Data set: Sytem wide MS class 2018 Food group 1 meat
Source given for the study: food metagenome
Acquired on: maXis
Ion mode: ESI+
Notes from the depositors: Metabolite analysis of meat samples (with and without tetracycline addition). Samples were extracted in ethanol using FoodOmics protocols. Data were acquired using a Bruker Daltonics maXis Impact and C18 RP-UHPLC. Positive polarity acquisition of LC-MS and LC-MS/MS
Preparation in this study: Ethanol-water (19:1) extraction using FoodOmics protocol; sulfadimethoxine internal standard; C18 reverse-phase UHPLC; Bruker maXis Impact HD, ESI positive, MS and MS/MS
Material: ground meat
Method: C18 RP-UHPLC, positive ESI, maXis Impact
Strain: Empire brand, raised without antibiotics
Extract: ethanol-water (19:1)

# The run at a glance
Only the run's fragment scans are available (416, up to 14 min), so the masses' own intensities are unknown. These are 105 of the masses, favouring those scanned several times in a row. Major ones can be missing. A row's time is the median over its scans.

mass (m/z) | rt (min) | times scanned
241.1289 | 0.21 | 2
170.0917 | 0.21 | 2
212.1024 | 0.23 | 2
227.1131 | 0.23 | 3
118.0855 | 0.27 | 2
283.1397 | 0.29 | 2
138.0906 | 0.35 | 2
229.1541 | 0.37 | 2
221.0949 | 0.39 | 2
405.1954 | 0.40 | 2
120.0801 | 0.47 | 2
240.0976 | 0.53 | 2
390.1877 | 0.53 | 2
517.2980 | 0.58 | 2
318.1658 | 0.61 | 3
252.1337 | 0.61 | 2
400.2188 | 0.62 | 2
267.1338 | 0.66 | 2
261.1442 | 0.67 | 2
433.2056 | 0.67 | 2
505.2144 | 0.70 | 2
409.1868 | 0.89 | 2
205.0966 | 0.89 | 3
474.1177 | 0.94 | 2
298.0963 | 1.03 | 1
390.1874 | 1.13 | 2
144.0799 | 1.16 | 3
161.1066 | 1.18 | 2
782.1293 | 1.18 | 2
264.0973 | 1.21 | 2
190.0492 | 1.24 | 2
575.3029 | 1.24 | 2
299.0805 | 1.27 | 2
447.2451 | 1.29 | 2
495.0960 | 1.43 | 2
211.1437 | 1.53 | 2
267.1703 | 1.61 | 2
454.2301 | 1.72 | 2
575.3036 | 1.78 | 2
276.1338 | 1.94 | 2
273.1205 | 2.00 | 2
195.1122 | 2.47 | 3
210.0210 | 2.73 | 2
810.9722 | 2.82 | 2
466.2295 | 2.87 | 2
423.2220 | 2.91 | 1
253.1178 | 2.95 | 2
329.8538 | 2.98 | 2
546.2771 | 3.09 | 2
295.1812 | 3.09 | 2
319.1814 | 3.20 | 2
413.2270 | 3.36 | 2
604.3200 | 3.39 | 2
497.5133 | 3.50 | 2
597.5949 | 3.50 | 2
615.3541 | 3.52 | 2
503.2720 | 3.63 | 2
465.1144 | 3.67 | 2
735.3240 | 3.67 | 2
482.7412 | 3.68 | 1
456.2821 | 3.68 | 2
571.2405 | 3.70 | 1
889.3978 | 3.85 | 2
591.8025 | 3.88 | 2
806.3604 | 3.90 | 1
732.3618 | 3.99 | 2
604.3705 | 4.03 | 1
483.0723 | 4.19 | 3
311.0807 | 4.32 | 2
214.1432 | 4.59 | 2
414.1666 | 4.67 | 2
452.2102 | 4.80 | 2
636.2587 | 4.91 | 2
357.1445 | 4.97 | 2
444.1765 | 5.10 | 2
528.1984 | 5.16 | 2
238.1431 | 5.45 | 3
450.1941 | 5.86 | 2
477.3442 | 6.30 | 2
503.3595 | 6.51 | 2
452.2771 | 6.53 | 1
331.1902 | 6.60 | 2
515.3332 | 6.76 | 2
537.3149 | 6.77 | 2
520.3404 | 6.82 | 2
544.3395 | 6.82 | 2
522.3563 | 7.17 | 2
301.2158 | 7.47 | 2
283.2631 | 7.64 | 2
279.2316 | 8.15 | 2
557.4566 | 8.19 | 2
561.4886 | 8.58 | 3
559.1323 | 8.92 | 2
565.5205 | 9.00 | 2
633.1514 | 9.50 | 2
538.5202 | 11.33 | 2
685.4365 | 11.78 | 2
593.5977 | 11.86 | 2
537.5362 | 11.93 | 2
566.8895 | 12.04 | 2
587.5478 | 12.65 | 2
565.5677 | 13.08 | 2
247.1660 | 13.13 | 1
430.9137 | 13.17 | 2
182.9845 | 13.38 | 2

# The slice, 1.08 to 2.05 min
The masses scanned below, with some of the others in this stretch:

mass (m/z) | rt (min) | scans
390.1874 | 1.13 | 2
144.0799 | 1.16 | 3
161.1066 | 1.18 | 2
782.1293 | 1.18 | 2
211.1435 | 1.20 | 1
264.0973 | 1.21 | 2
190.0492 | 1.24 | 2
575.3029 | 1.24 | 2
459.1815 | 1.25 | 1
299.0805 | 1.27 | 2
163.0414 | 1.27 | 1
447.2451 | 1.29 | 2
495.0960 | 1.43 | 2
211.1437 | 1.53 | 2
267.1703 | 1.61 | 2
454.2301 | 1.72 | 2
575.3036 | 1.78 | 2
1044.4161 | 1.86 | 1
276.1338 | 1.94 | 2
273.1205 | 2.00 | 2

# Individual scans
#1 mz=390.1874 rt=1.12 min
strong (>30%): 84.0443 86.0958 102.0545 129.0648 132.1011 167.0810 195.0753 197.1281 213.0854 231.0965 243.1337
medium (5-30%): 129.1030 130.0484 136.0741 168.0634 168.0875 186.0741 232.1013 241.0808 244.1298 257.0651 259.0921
Tentatively Glu-Glu-Ile, CCC(C)C(NC(=O)C(CCC(=O)O)NC(=O)C(N)CCC(=O)O)C(=O)O or a related isomer (C16H27N3O8, [M+H]+). Confidence 0.52.
Peak assignments:
84.0443 = C4H6NO+
86.0958 = C5H12N+
102.0545 = C4H8NO2+
129.0648 = C5H9N2O2+
129.1030 = C6H13N2O+
130.0484 = C5H8NO3+
132.1011 = C6H14NO2+
136.0741 = C8H10NO+
167.0810 = C8H11N2O2+
168.0634 = C8H10NO3+
168.0875 = C5H14NO5+
186.0741 = C8H12NO4+
195.0753 = C9H11N2O3+
197.1281 = C10H17N2O2+
213.0854 = C9H13N2O4+
231.0965 = C9H15N2O5+
241.0808 = C10H13N2O5+
243.1337 = C11H19N2O4+
257.0651 = C11H13O7+
259.0921 = C10H15N2O6+

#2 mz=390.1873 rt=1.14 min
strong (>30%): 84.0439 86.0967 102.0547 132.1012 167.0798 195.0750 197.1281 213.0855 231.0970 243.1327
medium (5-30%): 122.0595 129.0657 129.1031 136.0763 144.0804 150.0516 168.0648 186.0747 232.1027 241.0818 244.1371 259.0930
Tentatively Glu-Glu-Ile, CCC(C)C(NC(=O)C(CCC(=O)O)NC(=O)C(N)CCC(=O)O)C(=O)O or a related isomer (C16H27N3O8, [M+H]+). Confidence 0.52.
Peak assignments:
84.0439 = C4H6NO+
86.0967 = C5H12N+
102.0547 = C4H8NO2+
122.0595 = C7H8NO+
129.0657 = C5H9N2O2+
129.1031 = C6H13N2O+
132.1012 = C6H14NO2+
136.0763 = C8H10NO+
144.0804 = C10H10N+
167.0798 = C8H11N2O2+
168.0648 = C8H10NO3+
186.0747 = C8H12NO4+
195.0750 = C9H11N2O3+
197.1281 = C10H17N2O2+
213.0855 = C9H13N2O4+
231.0970 = C9H15N2O5+
241.0818 = C10H13N2O5+
243.1327 = C11H19N2O4+

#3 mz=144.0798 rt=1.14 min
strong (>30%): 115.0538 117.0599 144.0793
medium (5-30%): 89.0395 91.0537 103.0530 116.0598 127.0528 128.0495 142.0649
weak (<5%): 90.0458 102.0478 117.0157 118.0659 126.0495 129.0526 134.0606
Ion formula C10H10N+; adduct and structure open. Confidence 1.00. Class: Indoles and derivatives.
Peak assignments:
89.0395 = C7H5+ loss of C3H5N
91.0537 = C7H7+ loss of C3H3N
103.0530 = C8H7+ loss of C2H3N
115.0538 = C9H7+ loss of CH3N
127.0528 = C10H7+ loss of NH3
128.0495 = C9H6N+ loss of CH4
144.0793 = C10H10N+ precursor

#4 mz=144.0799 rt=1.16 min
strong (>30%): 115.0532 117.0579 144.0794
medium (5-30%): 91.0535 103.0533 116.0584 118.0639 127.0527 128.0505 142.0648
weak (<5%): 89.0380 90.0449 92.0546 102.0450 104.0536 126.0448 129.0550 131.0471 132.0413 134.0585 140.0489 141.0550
Ion formula C10H10N+; adduct and structure open. Confidence 1.00. Class: Indoles and derivatives.
Peak assignments:
89.0380 = C7H5+ loss of C3H5N
91.0535 = C7H7+ loss of C3H3N
103.0533 = C8H7+ loss of C2H3N
115.0532 = C9H7+ loss of CH3N
127.0527 = C10H7+ loss of NH3
128.0505 = C9H6N+ loss of CH4
144.0794 = C10H10N+ precursor

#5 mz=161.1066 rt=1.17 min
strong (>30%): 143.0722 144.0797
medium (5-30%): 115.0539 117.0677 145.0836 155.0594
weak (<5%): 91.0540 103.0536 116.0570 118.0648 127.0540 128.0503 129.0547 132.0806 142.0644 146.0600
[M+H]+ of C10H12N2, probably Tryptamine, NCCc1c[nH]c2ccccc12. Confidence 0.83. Class: Indoles and derivatives.
Peak assignments:
91.0540 = C7H7+ loss of C3H6N2
103.0536 = C8H7+ loss of C2H6N2
115.0539 = C9H7+ loss of CH6N2
117.0677 = C9H9+ loss of CH4N2
144.0797 = C10H10N+ loss of NH3
Possible structures for C10H12N2 [M+H]+ (probability):
Tryptamine, NCCc1c[nH]c2ccccc12 (0.83)
other (0.17)

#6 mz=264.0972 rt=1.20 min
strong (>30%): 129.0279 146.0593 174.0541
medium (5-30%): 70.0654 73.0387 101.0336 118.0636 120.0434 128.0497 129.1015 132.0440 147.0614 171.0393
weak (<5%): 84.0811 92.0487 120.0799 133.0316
Best ion formula, uncertain: C12H14N3O4+. Confidence 0.89.
Peak assignments:
70.0654 = C4H8N+
73.0387 = C2H5N2O+
84.0811 = C5H10N+
101.0336 = C3H5N2O2+
118.0636 = C8H8N+
120.0434 = C7H6NO+
120.0799 = C8H10N+
128.0497 = C9H6N+
129.0279 = C4H5N2O3+
132.0440 = C8H6NO+
146.0593 = C9H8NO+
171.0393 = C6H7N2O4+ loss of C6H7N
174.0541 = C10H8NO2+ loss of C2H6N2O2

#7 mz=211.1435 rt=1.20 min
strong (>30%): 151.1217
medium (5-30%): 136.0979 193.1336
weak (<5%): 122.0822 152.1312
C11H19N2O2+; most likely C11H18N2O2 as [M+H]+. No structure assigned. Confidence 0.85.
Peak assignments:
151.1217 = C9H15N2+ loss of C2H4O2
193.1336 = C11H17N2O+ loss of H2O

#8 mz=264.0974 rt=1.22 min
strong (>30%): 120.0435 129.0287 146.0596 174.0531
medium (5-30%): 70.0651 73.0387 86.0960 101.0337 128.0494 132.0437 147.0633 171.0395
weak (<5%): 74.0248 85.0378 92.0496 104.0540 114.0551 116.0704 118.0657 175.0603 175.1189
Best ion formula, uncertain: C12H14N3O4+. Confidence 0.89.
Peak assignments:
70.0651 = C4H8N+
73.0387 = C2H5N2O+
101.0337 = C3H5N2O2+
118.0657 = C8H8N+
120.0435 = C7H6NO+
128.0494 = C9H6N+
129.0287 = C4H5N2O3+
132.0437 = C8H6NO+
146.0596 = C9H8NO+
171.0395 = C6H7N2O4+ loss of C6H7N
174.0531 = C10H8NO2+ loss of C2H6N2O2

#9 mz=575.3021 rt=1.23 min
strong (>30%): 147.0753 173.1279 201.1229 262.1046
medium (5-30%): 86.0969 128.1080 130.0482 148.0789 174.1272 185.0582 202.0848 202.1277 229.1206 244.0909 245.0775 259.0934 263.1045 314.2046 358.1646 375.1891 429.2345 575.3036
C24H43N6O10+; most likely C24H42N6O10 as [M+H]+. No structure assigned. Confidence 0.99. Class: Carboxylic acids and derivatives.
Peak assignments:
86.0969 = C5H12N+
128.1080 = C7H14NO+
130.0482 = C5H8NO3+
147.0753 = C5H11N2O3+
173.1279 = C8H17N2O2+
174.1272 = C12H16N+
185.0582 = C12H9O2+
201.1229 = C9H17N2O3+
202.0848 = C12H12NO2+
244.0909 = C9H14N3O5+
375.1891 = C15H27N4O7+
429.2345 = C19H33N4O7+
575.3036 = C24H43N6O10+ precursor

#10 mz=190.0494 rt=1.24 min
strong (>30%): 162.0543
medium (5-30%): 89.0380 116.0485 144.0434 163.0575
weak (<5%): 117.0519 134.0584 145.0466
[M+H]+, C10H7NO3, c1(O)cc(C(=O)O)nc2ccccc12, Kynurenic acid [level 2] The isomer 1-oxo-1,2-dihydroisoquinoline-3-carboxylic acid (O=C(O)c1cc2ccccc2c(=O)[nH]1) fits about as well. Class: Organoheterocyclic compounds / Quinolines and derivatives.
Peak assignments:
89.0380 = C7H5+
116.0485 = C8H6N+ loss of C2H2O3
134.0584 = C8H8NO+ loss of C2O2
144.0434 = C9H6NO+ loss of CH2O2
162.0543 = C9H8NO2+ loss of CO

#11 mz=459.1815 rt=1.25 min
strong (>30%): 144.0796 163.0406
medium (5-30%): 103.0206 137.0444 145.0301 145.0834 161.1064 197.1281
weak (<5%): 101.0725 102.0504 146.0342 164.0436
Not annotated.

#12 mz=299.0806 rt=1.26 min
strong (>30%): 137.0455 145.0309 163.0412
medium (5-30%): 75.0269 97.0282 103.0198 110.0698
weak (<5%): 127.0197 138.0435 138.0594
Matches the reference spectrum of 5'-Methylthioinosine. Formula C11H14N4O4S, ion [M+H]+, structure CSCC1OC(n2cnc3c(=O)nc[nH]c32)C(O)C1O. Belongs to 5-deoxyribonucleosides.
Peak assignments:
75.0269 = C3H7S+
97.0282 = C5H5O2+
103.0198 = C4H7OS+
127.0197 = C6H7OS+
137.0455 = C5H5N4O+
145.0309 = C6H9O2S+
163.0412 = C6H11O3S+

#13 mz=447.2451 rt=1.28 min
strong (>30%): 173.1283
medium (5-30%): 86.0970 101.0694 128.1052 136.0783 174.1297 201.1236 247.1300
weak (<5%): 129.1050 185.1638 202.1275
C19H35N4O8+; most likely C19H34N4O8 as [M+H]+. No structure assigned. Confidence 0.99.
Peak assignments:
86.0970 = C5H12N+
101.0694 = C4H9N2O+
173.1283 = C8H17N2O2+
185.1638 = C10H21N2O+
201.1236 = C9H17N2O3+
247.1300 = C10H19N2O5+

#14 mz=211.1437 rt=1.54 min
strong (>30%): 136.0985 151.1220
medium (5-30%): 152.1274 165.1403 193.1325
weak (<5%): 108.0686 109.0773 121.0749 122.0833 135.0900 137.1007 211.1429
C11H19N2O2+; most likely C11H18N2O2 as [M+H]+. No structure assigned. Confidence 0.85.
Peak assignments:
135.0900 = C8H11N2+ loss of C3H8O2
151.1220 = C9H15N2+ loss of C2H4O2
193.1325 = C11H17N2O+ loss of H2O
211.1429 = C11H19N2O2+ precursor

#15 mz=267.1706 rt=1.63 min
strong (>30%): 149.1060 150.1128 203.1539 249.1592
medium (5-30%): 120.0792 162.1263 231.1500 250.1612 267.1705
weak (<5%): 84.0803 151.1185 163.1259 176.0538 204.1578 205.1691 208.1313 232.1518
Candidate ion formulas, none certain: C14H23N2O3+, score 0.80. Top candidate: [M+H]+ of C14H22N2O3. Assuming C14H23N2O3+: fragments: 249.1592 C14H21N2O2+, 231.1500 C14H19N2O+, 203.1539 C13H19N2+, 162.1263 C11H16N+, 150.1128 C6H16NO3+, 149.1060 C9H13N2+, 120.0792 C8H10N+, 84.0803 C5H10N+. Mass differences fit H2O to 249.1592, 2 H2O to 231.1500, CH2O2 + H2O to 203.1539.

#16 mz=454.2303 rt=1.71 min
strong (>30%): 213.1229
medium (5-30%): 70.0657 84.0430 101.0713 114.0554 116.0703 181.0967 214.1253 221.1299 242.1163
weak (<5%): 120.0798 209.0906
Ion formula C20H32N5O7+; adduct and structure open. Confidence 0.98. Class: Polypeptides.
Peak assignments:
70.0657 = C4H8N+
84.0430 = C4H6NO+
101.0713 = C4H9N2O+
114.0554 = C5H8NO2+
116.0703 = C5H10NO2+
120.0798 = C8H10N+
181.0967 = C9H13N2O2+
209.0906 = C10H13N2O3+
213.1229 = C10H17N2O3+
221.1299 = C17H17+
242.1163 = C15H16NO2+

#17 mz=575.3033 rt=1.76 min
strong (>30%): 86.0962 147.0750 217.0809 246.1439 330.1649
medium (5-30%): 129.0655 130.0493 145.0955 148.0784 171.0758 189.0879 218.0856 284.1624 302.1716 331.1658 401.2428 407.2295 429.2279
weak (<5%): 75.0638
C24H43N6O10+; most likely C24H42N6O10 as [M+H]+. No structure assigned. Confidence 0.99. Class: Carboxylic acids and derivatives.
Peak assignments:
86.0962 = C5H12N+
129.0655 = C5H9N2O2+
130.0493 = C5H8NO3+
145.0955 = C6H13N2O2+
147.0750 = C5H11N2O3+
171.0758 = C7H11N2O3+
246.1439 = C10H20N3O4+
284.1624 = C18H22NO2+
330.1649 = C14H24N3O6+

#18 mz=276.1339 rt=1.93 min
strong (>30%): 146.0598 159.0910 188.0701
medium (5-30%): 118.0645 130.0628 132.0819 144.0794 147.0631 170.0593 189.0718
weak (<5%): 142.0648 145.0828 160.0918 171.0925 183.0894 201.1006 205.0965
[M+H]+ of C14H17N3O3; probably Alanyl-tryptophan, CC(N)C(=O)NC(Cc1c[nH]c2ccccc12)C(=O)O or a near isomer. Confidence 0.71. Class: Carboxylic acids and derivatives.
Peak assignments:
118.0645 = C8H8N+
130.0628 = C9H8N+
144.0794 = C10H10N+
146.0598 = C9H8NO+
159.0910 = C10H11N2+
170.0593 = C11H8NO+
188.0701 = C11H10NO2+ loss of C3H8N2O
201.1006 = C12H13N2O+ loss of C2H5NO2

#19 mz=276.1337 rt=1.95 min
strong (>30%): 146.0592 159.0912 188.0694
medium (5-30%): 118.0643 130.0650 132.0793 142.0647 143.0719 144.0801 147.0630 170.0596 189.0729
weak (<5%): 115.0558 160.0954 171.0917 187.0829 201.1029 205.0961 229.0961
[M+H]+ of C14H17N3O3; probably Alanyl-tryptophan, CC(N)C(=O)NC(Cc1c[nH]c2ccccc12)C(=O)O or a near isomer. Confidence 0.71. Class: Carboxylic acids and derivatives.
Peak assignments:
118.0643 = C8H8N+
130.0650 = C9H8N+
132.0793 = C9H10N+
142.0647 = C10H8N+
144.0801 = C10H10N+
146.0592 = C9H8NO+
159.0912 = C10H11N2+
170.0596 = C11H8NO+
188.0694 = C11H10NO2+ loss of C3H8N2O
205.0961 = C11H13N2O2+ loss of C3H5NO

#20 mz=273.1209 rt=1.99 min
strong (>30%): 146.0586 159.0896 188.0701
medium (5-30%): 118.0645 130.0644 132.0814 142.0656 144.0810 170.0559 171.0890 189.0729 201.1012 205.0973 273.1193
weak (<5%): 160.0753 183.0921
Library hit: CC=CC(=O)NC(Cc1c[nH]c2ccccc12)C(=O)O; C15H16N2O3; [M+H]+.
Peak assignments:
118.0645 = C8H8N+
130.0644 = C9H8N+ indolylmethyl (quinolinium)
132.0814 = C9H10N+
142.0656 = C10H8N+
144.0810 = C10H10N+
146.0586 = C9H8NO+
159.0896 = C10H11N2+ tryptophan immonium
160.0753 = C10H10NO+
171.0890 = C11H11N2+
183.0921 = C12H11N2+ loss of C3H6O3
188.0701 = C11H10NO2+ loss of C4H7NO
201.1012 = C12H13N2O+ loss of C3H4O2
205.0973 = C11H13N2O2+ loss of C4H4O
273.1193 = C15H17N2O3+ precursor

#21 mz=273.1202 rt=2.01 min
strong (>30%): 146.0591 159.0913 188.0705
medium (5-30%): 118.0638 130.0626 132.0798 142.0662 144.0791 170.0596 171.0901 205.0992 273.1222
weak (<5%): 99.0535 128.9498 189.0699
Candidate ion formulas, none certain: C15H17N2O3+, score 0.21. Mass differences fit C5H7NO3 to 144.0791.

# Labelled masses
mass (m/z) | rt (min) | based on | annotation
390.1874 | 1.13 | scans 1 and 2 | tentatively Glu-Glu-Ile or an isomer, C16H27N3O8 [M+H]+
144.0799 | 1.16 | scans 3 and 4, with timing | probably [M+H-NH3]+ of the molecule that gives 161.1066 (likely Tryptamine)
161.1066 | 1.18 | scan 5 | likely Tryptamine, C10H12N2 [M+H]+
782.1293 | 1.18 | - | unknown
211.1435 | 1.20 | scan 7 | probably C11H18N2O2 [M+H]+
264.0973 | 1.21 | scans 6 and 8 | tentatively C12H14N3O4+
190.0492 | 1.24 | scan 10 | putatively Kynurenic acid or an isomer, C10H7NO3 [M+H]+
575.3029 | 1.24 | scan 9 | probably C24H42N6O10 [M+H]+
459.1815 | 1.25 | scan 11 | unknown
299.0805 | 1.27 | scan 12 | putatively 5'-Methylthioinosine, C11H14N4O4S [M+H]+
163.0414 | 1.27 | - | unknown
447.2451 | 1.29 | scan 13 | probably C19H34N4O8 [M+H]+
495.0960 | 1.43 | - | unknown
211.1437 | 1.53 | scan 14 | probably C11H18N2O2 [M+H]+
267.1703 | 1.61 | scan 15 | unknown
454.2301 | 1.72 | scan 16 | C20H32N5O7+
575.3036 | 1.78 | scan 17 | probably C24H42N6O10 [M+H]+
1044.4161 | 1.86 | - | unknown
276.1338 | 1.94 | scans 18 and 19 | likely Alanyl-tryptophan or an isomer, C14H17N3O3 [M+H]+
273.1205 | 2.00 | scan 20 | putatively CC=CC(=O)NC(Cc1c[nH]c2ccccc12)C(=O)O, C15H16N2O3 [M+H]+

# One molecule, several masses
- At 1.18 min, 2 masses probably come from one molecule, likely Tryptamine (C10H12N2): 161.1066 [M+H]+ and 144.0799 [M+H-NH3]+.